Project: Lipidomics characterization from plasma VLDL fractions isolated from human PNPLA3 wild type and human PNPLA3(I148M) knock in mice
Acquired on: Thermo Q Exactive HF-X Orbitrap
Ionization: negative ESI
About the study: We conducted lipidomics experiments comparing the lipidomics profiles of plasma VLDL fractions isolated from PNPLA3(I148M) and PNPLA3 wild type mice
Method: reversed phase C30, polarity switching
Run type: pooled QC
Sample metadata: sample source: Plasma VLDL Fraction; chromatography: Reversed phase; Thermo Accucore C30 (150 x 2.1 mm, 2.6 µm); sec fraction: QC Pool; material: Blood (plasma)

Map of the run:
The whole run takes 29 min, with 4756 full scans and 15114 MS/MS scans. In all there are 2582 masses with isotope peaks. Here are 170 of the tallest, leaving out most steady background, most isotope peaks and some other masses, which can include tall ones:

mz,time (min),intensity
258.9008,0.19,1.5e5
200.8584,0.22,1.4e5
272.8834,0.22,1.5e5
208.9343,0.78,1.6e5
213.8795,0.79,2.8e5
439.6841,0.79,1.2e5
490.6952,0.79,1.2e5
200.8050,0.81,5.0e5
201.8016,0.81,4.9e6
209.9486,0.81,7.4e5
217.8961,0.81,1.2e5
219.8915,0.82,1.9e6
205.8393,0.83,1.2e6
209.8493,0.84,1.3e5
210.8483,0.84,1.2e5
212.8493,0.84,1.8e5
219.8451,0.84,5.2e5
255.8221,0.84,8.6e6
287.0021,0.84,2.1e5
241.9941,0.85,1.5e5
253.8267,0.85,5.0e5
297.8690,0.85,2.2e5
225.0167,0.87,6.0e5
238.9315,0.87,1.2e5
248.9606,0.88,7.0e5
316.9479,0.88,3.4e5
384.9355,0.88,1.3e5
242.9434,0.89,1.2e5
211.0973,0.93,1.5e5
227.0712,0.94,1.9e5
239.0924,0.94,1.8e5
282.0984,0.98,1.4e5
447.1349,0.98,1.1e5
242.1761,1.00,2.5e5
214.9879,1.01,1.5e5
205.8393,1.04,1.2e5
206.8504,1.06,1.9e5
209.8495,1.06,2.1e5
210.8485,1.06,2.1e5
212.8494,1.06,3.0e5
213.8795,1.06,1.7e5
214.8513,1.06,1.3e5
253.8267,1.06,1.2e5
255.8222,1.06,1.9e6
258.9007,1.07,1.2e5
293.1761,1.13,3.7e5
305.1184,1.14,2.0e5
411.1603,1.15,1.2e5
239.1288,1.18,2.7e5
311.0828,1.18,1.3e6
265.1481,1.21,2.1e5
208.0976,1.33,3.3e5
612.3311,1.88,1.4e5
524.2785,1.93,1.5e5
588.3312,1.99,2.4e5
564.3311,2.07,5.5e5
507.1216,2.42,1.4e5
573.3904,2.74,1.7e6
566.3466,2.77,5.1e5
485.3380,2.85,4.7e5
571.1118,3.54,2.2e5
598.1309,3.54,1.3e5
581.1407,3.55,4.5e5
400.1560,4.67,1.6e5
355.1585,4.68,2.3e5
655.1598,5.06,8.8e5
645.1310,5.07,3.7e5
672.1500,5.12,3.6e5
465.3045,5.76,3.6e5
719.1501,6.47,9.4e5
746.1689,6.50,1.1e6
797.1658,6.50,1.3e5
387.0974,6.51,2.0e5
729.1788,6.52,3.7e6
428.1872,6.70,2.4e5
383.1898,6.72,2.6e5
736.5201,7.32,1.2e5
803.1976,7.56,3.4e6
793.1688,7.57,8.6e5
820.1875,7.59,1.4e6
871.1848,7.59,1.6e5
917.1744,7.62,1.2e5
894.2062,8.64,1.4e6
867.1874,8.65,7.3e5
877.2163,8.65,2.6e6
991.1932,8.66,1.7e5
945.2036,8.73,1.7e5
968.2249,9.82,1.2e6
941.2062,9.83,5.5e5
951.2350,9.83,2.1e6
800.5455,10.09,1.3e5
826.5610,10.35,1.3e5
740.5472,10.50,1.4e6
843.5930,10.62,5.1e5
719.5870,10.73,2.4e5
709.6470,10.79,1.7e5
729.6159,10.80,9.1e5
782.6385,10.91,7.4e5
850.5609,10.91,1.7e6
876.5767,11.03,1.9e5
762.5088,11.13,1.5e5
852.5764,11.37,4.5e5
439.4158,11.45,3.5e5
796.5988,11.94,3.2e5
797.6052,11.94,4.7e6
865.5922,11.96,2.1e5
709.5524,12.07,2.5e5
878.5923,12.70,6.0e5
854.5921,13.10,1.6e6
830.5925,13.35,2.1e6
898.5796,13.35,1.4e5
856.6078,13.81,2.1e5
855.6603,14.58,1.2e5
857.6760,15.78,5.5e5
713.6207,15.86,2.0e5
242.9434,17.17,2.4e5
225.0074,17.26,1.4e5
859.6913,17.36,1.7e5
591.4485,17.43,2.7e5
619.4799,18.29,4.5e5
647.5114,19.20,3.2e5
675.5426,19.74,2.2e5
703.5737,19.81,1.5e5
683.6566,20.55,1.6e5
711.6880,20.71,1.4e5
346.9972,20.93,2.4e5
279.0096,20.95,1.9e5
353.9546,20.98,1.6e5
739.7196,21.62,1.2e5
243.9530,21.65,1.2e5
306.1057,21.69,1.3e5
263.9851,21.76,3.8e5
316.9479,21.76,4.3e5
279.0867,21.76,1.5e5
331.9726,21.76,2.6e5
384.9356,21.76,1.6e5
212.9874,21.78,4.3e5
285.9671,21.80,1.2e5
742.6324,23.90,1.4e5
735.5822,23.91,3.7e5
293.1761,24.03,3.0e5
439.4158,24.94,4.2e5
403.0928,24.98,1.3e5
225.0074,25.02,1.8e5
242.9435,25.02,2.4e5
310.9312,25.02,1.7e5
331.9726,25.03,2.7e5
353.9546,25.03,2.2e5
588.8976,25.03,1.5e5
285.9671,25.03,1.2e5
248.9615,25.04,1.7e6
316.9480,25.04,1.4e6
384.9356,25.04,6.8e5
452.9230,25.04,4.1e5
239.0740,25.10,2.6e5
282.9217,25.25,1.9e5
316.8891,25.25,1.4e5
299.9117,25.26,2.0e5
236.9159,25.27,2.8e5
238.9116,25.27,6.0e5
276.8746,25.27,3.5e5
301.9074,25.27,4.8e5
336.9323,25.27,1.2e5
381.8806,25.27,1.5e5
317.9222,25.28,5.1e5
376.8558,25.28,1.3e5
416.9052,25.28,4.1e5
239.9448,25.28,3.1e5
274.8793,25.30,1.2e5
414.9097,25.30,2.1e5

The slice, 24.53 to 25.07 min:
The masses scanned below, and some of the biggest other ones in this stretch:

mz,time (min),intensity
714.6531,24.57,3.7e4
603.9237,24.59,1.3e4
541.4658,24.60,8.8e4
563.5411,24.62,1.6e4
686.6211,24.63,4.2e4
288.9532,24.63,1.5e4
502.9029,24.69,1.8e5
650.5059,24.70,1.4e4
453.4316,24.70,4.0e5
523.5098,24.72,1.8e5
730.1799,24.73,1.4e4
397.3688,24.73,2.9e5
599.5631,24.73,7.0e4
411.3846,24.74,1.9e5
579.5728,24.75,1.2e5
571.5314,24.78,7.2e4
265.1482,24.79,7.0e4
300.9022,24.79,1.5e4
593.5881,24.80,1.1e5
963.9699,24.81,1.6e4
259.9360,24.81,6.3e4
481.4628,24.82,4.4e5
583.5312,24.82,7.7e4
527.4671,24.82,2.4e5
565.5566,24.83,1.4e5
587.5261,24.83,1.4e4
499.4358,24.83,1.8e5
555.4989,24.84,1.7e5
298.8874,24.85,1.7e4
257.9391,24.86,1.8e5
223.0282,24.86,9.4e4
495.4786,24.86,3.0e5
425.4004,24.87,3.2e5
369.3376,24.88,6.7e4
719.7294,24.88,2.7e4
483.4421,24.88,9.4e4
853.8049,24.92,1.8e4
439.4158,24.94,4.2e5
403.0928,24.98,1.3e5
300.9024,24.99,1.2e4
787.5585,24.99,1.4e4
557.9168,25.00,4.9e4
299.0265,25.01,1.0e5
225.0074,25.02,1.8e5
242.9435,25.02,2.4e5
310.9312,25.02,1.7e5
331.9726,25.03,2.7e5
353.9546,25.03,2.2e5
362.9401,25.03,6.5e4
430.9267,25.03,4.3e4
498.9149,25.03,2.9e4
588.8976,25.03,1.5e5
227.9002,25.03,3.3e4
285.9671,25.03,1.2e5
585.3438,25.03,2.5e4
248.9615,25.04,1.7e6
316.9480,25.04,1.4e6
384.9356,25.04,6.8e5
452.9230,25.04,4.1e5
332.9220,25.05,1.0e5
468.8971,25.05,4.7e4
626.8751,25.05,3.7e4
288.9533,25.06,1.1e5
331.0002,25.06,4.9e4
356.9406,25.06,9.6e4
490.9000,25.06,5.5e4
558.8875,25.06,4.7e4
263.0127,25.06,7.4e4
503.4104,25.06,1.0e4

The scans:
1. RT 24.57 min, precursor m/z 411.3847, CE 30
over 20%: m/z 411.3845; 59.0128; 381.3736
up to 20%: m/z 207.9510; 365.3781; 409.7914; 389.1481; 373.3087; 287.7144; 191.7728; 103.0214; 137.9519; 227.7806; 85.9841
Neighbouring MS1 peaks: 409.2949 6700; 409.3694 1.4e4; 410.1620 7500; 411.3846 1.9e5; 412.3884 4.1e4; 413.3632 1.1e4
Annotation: Precursor loses CH2O to 381.3736, CH2O2 to 365.3781.

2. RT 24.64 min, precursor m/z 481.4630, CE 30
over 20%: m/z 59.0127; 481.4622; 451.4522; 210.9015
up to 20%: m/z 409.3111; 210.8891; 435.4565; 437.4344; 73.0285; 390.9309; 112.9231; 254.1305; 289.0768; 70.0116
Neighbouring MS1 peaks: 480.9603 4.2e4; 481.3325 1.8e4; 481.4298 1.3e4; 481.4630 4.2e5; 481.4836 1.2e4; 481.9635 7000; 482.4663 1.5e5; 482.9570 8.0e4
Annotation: Ion formula C31H61O3-; adduct and structure open.

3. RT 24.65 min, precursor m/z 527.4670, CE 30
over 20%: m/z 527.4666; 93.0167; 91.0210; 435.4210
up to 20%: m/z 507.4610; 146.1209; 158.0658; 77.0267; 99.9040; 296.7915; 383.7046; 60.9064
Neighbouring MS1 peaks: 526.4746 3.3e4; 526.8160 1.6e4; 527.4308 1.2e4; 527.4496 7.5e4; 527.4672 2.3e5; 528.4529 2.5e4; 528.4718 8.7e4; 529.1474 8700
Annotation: Tentative composition C32H63O5-. This ion alone may not settle the call.

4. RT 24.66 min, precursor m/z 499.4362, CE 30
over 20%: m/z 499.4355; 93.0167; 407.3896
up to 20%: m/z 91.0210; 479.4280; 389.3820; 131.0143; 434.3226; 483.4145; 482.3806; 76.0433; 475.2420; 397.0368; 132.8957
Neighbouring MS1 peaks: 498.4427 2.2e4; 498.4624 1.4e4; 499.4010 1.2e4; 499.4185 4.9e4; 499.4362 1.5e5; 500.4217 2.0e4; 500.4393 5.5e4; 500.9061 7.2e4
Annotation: Tentative composition C30H59O5-. This ion alone may not settle the call.

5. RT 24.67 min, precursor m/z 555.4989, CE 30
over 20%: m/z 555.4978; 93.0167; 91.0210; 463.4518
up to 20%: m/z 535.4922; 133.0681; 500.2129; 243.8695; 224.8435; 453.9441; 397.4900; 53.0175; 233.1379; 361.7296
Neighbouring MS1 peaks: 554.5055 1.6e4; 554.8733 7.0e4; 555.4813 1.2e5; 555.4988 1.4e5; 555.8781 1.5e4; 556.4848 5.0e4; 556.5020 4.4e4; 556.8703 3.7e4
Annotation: Tentative composition C34H67O5-. This ion alone may not settle the call.

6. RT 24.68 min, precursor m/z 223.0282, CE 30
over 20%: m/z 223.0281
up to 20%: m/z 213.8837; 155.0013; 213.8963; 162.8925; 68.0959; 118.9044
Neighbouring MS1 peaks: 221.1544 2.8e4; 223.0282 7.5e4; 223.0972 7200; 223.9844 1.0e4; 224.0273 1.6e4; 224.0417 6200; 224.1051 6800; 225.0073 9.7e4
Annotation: Reads as inorganic or metal-containing ion. (p = 0.65)

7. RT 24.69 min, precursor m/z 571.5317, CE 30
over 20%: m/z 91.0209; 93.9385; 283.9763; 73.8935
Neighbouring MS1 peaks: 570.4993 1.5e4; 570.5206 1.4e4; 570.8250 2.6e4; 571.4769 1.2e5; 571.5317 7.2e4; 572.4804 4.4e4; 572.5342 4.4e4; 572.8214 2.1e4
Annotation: Reads as inorganic or metal-containing ion. (p = 0.65) The spectrum may be mixed.

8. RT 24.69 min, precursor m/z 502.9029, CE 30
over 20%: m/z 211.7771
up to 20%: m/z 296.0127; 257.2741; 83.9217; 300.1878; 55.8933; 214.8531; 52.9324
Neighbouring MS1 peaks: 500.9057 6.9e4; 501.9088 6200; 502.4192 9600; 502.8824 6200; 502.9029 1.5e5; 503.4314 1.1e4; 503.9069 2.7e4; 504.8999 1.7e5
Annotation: Reads as inorganic or metal-containing ion. (p = 0.65)

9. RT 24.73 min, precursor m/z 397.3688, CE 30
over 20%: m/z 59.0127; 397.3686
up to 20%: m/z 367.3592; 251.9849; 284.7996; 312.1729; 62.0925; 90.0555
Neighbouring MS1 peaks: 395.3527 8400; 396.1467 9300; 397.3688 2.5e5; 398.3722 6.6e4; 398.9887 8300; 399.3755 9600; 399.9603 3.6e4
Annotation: Ion formula C25H49O3-; adduct and structure open.

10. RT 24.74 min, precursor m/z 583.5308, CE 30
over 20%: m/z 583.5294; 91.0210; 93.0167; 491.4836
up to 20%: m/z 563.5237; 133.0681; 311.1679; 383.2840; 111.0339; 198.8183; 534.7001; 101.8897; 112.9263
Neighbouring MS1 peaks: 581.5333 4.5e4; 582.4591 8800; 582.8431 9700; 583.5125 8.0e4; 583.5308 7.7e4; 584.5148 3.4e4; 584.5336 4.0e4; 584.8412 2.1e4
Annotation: Tentative composition C36H71O5-. This ion alone may not settle the call. Some main peaks are unassigned, so the spectrum may be mixed. The spectrum may be mixed.

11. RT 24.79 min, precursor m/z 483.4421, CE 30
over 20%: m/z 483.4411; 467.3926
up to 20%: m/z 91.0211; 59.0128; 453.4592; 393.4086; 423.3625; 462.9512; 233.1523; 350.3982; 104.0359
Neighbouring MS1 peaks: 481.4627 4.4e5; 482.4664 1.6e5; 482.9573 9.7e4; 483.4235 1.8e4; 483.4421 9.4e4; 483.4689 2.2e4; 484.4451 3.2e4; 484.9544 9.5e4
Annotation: Tentative composition C30H59O4-. The spectrum may be mixed.

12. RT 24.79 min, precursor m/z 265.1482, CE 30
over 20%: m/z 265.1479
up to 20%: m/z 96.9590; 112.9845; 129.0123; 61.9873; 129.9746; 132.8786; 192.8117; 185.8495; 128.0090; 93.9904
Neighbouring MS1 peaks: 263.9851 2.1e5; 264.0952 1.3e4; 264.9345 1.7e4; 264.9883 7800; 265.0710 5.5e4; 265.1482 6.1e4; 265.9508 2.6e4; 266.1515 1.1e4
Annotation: Ion formula C12H25O4S-; adduct and structure open. The spectrum may be mixed.

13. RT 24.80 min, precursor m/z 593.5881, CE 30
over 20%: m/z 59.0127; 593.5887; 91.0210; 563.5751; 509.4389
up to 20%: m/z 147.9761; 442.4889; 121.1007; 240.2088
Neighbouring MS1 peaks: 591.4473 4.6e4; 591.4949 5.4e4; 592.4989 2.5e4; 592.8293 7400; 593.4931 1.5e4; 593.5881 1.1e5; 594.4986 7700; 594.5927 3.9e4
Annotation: Tentative composition C39H77O3-.

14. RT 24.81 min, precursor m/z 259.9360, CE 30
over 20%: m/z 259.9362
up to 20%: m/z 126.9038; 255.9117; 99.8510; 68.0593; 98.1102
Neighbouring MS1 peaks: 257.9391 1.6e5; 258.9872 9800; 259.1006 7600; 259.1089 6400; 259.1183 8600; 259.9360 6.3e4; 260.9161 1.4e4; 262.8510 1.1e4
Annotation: Reads as inorganic or metal-containing ion. (p = 0.65)

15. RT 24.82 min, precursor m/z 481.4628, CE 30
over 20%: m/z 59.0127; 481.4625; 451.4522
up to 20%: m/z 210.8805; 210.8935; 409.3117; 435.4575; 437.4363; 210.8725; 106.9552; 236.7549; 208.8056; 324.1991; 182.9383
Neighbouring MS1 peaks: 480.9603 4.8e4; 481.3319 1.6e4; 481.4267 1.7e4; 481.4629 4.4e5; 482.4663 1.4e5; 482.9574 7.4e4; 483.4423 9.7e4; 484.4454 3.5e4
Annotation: Ion formula C31H61O3-; adduct and structure open.

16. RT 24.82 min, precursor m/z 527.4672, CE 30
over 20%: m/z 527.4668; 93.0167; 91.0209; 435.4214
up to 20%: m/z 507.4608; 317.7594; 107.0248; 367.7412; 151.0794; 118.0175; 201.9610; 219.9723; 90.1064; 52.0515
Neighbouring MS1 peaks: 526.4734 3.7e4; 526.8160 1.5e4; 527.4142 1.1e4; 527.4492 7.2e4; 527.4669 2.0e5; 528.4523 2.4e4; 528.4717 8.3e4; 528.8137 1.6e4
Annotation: Tentative composition C32H63O5-. This ion alone may not settle the call.

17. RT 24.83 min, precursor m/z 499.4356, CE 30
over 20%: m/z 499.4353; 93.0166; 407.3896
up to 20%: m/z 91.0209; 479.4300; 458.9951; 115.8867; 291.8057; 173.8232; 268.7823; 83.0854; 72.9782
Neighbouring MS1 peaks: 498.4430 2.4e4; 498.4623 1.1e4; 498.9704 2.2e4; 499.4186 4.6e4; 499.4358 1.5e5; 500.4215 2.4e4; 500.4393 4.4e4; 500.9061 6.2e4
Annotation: Tentative composition C30H59O5-. This ion alone may not settle the call.

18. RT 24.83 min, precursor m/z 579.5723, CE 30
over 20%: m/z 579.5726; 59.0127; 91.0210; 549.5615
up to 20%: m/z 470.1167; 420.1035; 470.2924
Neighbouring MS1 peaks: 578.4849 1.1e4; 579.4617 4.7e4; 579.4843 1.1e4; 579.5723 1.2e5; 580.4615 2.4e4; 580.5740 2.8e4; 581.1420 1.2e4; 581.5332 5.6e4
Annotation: Tentative composition C38H75O3-.

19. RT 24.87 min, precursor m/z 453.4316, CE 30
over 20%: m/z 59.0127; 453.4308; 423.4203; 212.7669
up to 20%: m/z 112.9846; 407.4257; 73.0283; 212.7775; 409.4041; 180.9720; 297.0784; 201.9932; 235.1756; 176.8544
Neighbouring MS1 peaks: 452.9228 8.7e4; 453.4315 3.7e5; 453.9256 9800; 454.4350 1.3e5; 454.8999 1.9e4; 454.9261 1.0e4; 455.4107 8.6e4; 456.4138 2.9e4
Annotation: Ion formula C29H57O3-; adduct and structure open.

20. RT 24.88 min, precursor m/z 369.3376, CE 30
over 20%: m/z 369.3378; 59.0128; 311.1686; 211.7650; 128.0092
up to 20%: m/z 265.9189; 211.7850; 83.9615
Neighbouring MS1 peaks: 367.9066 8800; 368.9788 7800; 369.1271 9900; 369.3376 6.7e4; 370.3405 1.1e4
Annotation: Tentative composition C23H45O3-. Some main peaks are unassigned, so the spectrum may be mixed.

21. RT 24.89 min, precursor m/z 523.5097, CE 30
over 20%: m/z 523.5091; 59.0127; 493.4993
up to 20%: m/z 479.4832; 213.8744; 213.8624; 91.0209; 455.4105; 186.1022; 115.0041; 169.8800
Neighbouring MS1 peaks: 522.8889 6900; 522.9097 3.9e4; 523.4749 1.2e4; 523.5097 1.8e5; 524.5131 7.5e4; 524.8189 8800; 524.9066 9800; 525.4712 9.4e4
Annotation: Ion formula C34H67O3-; adduct and structure open.

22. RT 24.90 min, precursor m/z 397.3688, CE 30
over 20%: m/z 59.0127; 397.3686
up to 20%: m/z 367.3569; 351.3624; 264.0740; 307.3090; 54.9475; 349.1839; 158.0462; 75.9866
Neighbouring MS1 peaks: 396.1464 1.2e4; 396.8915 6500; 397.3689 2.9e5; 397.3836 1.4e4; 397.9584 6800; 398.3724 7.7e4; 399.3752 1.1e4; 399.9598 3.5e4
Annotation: Ion formula C25H49O3-; adduct and structure open. (p = 1.00). Likely class: Fatty Acyls.
Peak formulas, by exact mass:
59.0127 C2H3O2-
351.3624 C24H47O- (loss of CH2O2)
367.3569 C24H47O2- (loss of CH2O)
397.3686 precursor

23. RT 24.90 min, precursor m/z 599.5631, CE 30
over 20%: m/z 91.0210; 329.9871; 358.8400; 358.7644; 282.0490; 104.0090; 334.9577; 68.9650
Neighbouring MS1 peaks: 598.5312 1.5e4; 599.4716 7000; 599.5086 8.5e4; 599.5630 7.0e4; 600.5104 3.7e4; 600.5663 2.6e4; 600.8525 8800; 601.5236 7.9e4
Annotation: Reads as inorganic or metal-containing ion. (p = 0.65) The spectrum may be mixed.

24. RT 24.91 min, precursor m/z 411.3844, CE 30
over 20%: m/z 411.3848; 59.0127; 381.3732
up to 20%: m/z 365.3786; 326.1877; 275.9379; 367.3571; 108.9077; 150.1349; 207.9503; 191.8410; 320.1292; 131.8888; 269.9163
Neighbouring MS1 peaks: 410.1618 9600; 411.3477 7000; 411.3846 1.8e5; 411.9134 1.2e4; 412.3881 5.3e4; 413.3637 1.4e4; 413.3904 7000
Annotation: Precursor loses CH2O to 381.3732, CH2O2 to 365.3786.

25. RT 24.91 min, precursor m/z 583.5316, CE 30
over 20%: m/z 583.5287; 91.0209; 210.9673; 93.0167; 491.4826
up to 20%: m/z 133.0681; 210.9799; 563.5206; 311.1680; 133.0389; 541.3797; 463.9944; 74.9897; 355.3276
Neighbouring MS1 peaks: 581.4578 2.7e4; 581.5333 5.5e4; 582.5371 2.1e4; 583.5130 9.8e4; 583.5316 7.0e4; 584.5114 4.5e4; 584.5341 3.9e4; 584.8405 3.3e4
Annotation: Tentative composition C36H71O5-. This ion alone may not settle the call. Some main peaks are unassigned, so the spectrum may be mixed. The spectrum may be mixed.

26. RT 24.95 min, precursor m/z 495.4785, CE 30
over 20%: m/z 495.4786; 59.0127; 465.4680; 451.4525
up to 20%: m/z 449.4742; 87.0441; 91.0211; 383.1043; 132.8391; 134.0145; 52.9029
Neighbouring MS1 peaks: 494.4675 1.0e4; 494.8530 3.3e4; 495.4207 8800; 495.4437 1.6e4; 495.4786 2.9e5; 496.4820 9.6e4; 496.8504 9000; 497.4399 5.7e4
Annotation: Ion formula C32H63O3-; adduct and structure open.

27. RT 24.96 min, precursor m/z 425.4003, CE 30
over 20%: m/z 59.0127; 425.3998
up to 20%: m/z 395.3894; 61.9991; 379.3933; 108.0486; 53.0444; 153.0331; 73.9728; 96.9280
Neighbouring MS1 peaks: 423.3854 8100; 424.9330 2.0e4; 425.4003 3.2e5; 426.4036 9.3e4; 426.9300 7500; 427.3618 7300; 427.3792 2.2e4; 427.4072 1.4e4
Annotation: Ion formula C27H53O3-; adduct and structure open.

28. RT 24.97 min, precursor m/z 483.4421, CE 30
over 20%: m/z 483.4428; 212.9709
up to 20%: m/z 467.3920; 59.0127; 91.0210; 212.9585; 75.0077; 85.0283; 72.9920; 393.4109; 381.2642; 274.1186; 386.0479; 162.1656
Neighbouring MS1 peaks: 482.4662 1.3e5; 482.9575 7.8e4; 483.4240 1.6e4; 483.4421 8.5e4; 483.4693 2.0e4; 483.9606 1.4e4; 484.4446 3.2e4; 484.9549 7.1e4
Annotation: Tentative composition C30H59O4-. The spectrum may be mixed.

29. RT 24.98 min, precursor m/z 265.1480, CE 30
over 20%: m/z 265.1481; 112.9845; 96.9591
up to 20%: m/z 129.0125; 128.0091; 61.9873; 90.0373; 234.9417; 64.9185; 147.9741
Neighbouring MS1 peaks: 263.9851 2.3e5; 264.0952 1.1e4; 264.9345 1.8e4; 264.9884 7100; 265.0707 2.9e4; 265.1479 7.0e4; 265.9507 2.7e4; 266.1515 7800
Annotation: Ion formula C12H25O4S-; adduct and structure open.

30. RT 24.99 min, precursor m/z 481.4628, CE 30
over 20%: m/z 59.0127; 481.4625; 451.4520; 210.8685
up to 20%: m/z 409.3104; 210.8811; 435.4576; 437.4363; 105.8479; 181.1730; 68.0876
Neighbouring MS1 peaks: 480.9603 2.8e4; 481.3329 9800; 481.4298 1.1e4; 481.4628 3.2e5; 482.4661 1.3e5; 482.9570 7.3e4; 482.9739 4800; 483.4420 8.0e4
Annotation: Ion formula C31H61O3-; adduct and structure open.

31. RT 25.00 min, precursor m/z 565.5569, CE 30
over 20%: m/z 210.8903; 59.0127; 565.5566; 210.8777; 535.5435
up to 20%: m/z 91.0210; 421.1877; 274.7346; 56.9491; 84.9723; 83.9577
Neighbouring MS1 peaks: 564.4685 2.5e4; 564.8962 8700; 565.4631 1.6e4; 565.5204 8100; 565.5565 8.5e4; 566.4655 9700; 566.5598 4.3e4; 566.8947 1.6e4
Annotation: Reads as inorganic or metal-containing ion. (p = 0.65)

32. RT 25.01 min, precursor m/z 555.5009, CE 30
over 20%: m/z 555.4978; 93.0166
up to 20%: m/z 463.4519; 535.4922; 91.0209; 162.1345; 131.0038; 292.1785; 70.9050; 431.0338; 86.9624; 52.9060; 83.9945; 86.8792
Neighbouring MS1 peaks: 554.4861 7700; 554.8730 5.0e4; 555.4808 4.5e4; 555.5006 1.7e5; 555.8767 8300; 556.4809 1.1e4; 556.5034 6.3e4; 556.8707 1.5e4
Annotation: Tentative composition C34H67O5-. This ion alone may not settle the call.

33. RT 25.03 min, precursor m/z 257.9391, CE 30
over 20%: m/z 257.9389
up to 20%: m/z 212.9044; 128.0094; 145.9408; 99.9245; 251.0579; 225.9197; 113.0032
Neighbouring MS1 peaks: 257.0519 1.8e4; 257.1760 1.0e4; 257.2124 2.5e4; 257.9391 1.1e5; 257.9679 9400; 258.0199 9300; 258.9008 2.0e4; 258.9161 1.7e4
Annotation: Reads as inorganic or metal-containing ion. (p = 0.65)

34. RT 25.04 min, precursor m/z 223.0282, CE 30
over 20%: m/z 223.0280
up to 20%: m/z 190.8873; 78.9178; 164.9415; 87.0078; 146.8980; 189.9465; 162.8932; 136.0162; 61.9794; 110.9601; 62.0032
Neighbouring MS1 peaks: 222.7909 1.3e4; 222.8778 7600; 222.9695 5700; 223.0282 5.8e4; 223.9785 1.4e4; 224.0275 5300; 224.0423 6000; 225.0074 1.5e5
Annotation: Reads as inorganic or metal-containing ion. (p = 0.65)

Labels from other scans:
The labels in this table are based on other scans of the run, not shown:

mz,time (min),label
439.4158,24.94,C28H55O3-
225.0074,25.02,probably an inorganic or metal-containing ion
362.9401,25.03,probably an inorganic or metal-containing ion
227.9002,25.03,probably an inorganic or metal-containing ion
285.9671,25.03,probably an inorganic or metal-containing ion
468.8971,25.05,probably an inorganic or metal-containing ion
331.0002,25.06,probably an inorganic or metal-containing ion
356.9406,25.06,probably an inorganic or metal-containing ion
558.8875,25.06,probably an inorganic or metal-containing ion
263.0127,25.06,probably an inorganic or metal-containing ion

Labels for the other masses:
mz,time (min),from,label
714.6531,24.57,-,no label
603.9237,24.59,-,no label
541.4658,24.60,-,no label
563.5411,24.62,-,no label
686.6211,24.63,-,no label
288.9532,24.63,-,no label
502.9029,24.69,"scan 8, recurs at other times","probably an inorganic or metal-containing ion (perhaps background, or a peak's tail)"
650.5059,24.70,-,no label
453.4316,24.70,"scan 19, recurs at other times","probably C29H57O3- (perhaps background, or a peak's tail)"
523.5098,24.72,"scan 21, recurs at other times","probably C34H67O3- (perhaps background, or a peak's tail)"
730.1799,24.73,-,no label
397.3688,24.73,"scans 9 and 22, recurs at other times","probably C25H49O3- (perhaps background, or a peak's tail)"
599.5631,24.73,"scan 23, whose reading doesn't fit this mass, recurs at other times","no label (perhaps background, or a peak's tail)"
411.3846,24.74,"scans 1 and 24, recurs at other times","no label (perhaps background, or a peak's tail)"
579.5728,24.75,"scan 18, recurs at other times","tentatively C38H75O3- (perhaps background, or a peak's tail)"
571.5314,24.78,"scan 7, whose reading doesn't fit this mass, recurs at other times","no label (perhaps background, or a peak's tail)"
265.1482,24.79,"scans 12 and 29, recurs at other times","probably C12H25O4S- (the spectrum may be mixed) (perhaps background, or a peak's tail)"
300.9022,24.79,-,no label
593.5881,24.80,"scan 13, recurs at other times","tentatively C39H77O3- (perhaps background, or a peak's tail)"
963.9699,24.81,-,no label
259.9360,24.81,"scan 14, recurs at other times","probably an inorganic or metal-containing ion (perhaps background, or a peak's tail)"
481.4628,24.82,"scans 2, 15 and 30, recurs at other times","probably C31H61O3- (perhaps background, or a peak's tail)"
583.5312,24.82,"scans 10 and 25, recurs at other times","tentatively C36H71O5- (the spectrum may be mixed) (perhaps background, or a peak's tail)"
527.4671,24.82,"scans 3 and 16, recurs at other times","tentatively C32H63O5- (perhaps background, or a peak's tail)"
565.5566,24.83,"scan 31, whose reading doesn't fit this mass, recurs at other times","no label (perhaps background, or a peak's tail)"
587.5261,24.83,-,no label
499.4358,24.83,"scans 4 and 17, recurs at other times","tentatively C30H59O5- (perhaps background, or a peak's tail)"
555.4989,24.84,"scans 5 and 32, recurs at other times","tentatively C34H67O5- (perhaps background, or a peak's tail)"
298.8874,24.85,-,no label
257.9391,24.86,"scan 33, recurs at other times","probably an inorganic or metal-containing ion (perhaps background, or a peak's tail)"
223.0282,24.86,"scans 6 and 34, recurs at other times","probably an inorganic or metal-containing ion (perhaps background, or a peak's tail)"
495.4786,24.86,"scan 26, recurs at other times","probably C32H63O3- (perhaps background, or a peak's tail)"
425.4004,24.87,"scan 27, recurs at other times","probably C27H53O3- (perhaps background, or a peak's tail)"
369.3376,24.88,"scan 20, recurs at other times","tentatively C23H45O3- (the spectrum may be mixed) (perhaps background, or a peak's tail)"
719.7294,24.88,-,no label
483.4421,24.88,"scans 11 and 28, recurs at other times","tentatively C30H59O4- (the spectrum may be mixed) (perhaps background, or a peak's tail)"
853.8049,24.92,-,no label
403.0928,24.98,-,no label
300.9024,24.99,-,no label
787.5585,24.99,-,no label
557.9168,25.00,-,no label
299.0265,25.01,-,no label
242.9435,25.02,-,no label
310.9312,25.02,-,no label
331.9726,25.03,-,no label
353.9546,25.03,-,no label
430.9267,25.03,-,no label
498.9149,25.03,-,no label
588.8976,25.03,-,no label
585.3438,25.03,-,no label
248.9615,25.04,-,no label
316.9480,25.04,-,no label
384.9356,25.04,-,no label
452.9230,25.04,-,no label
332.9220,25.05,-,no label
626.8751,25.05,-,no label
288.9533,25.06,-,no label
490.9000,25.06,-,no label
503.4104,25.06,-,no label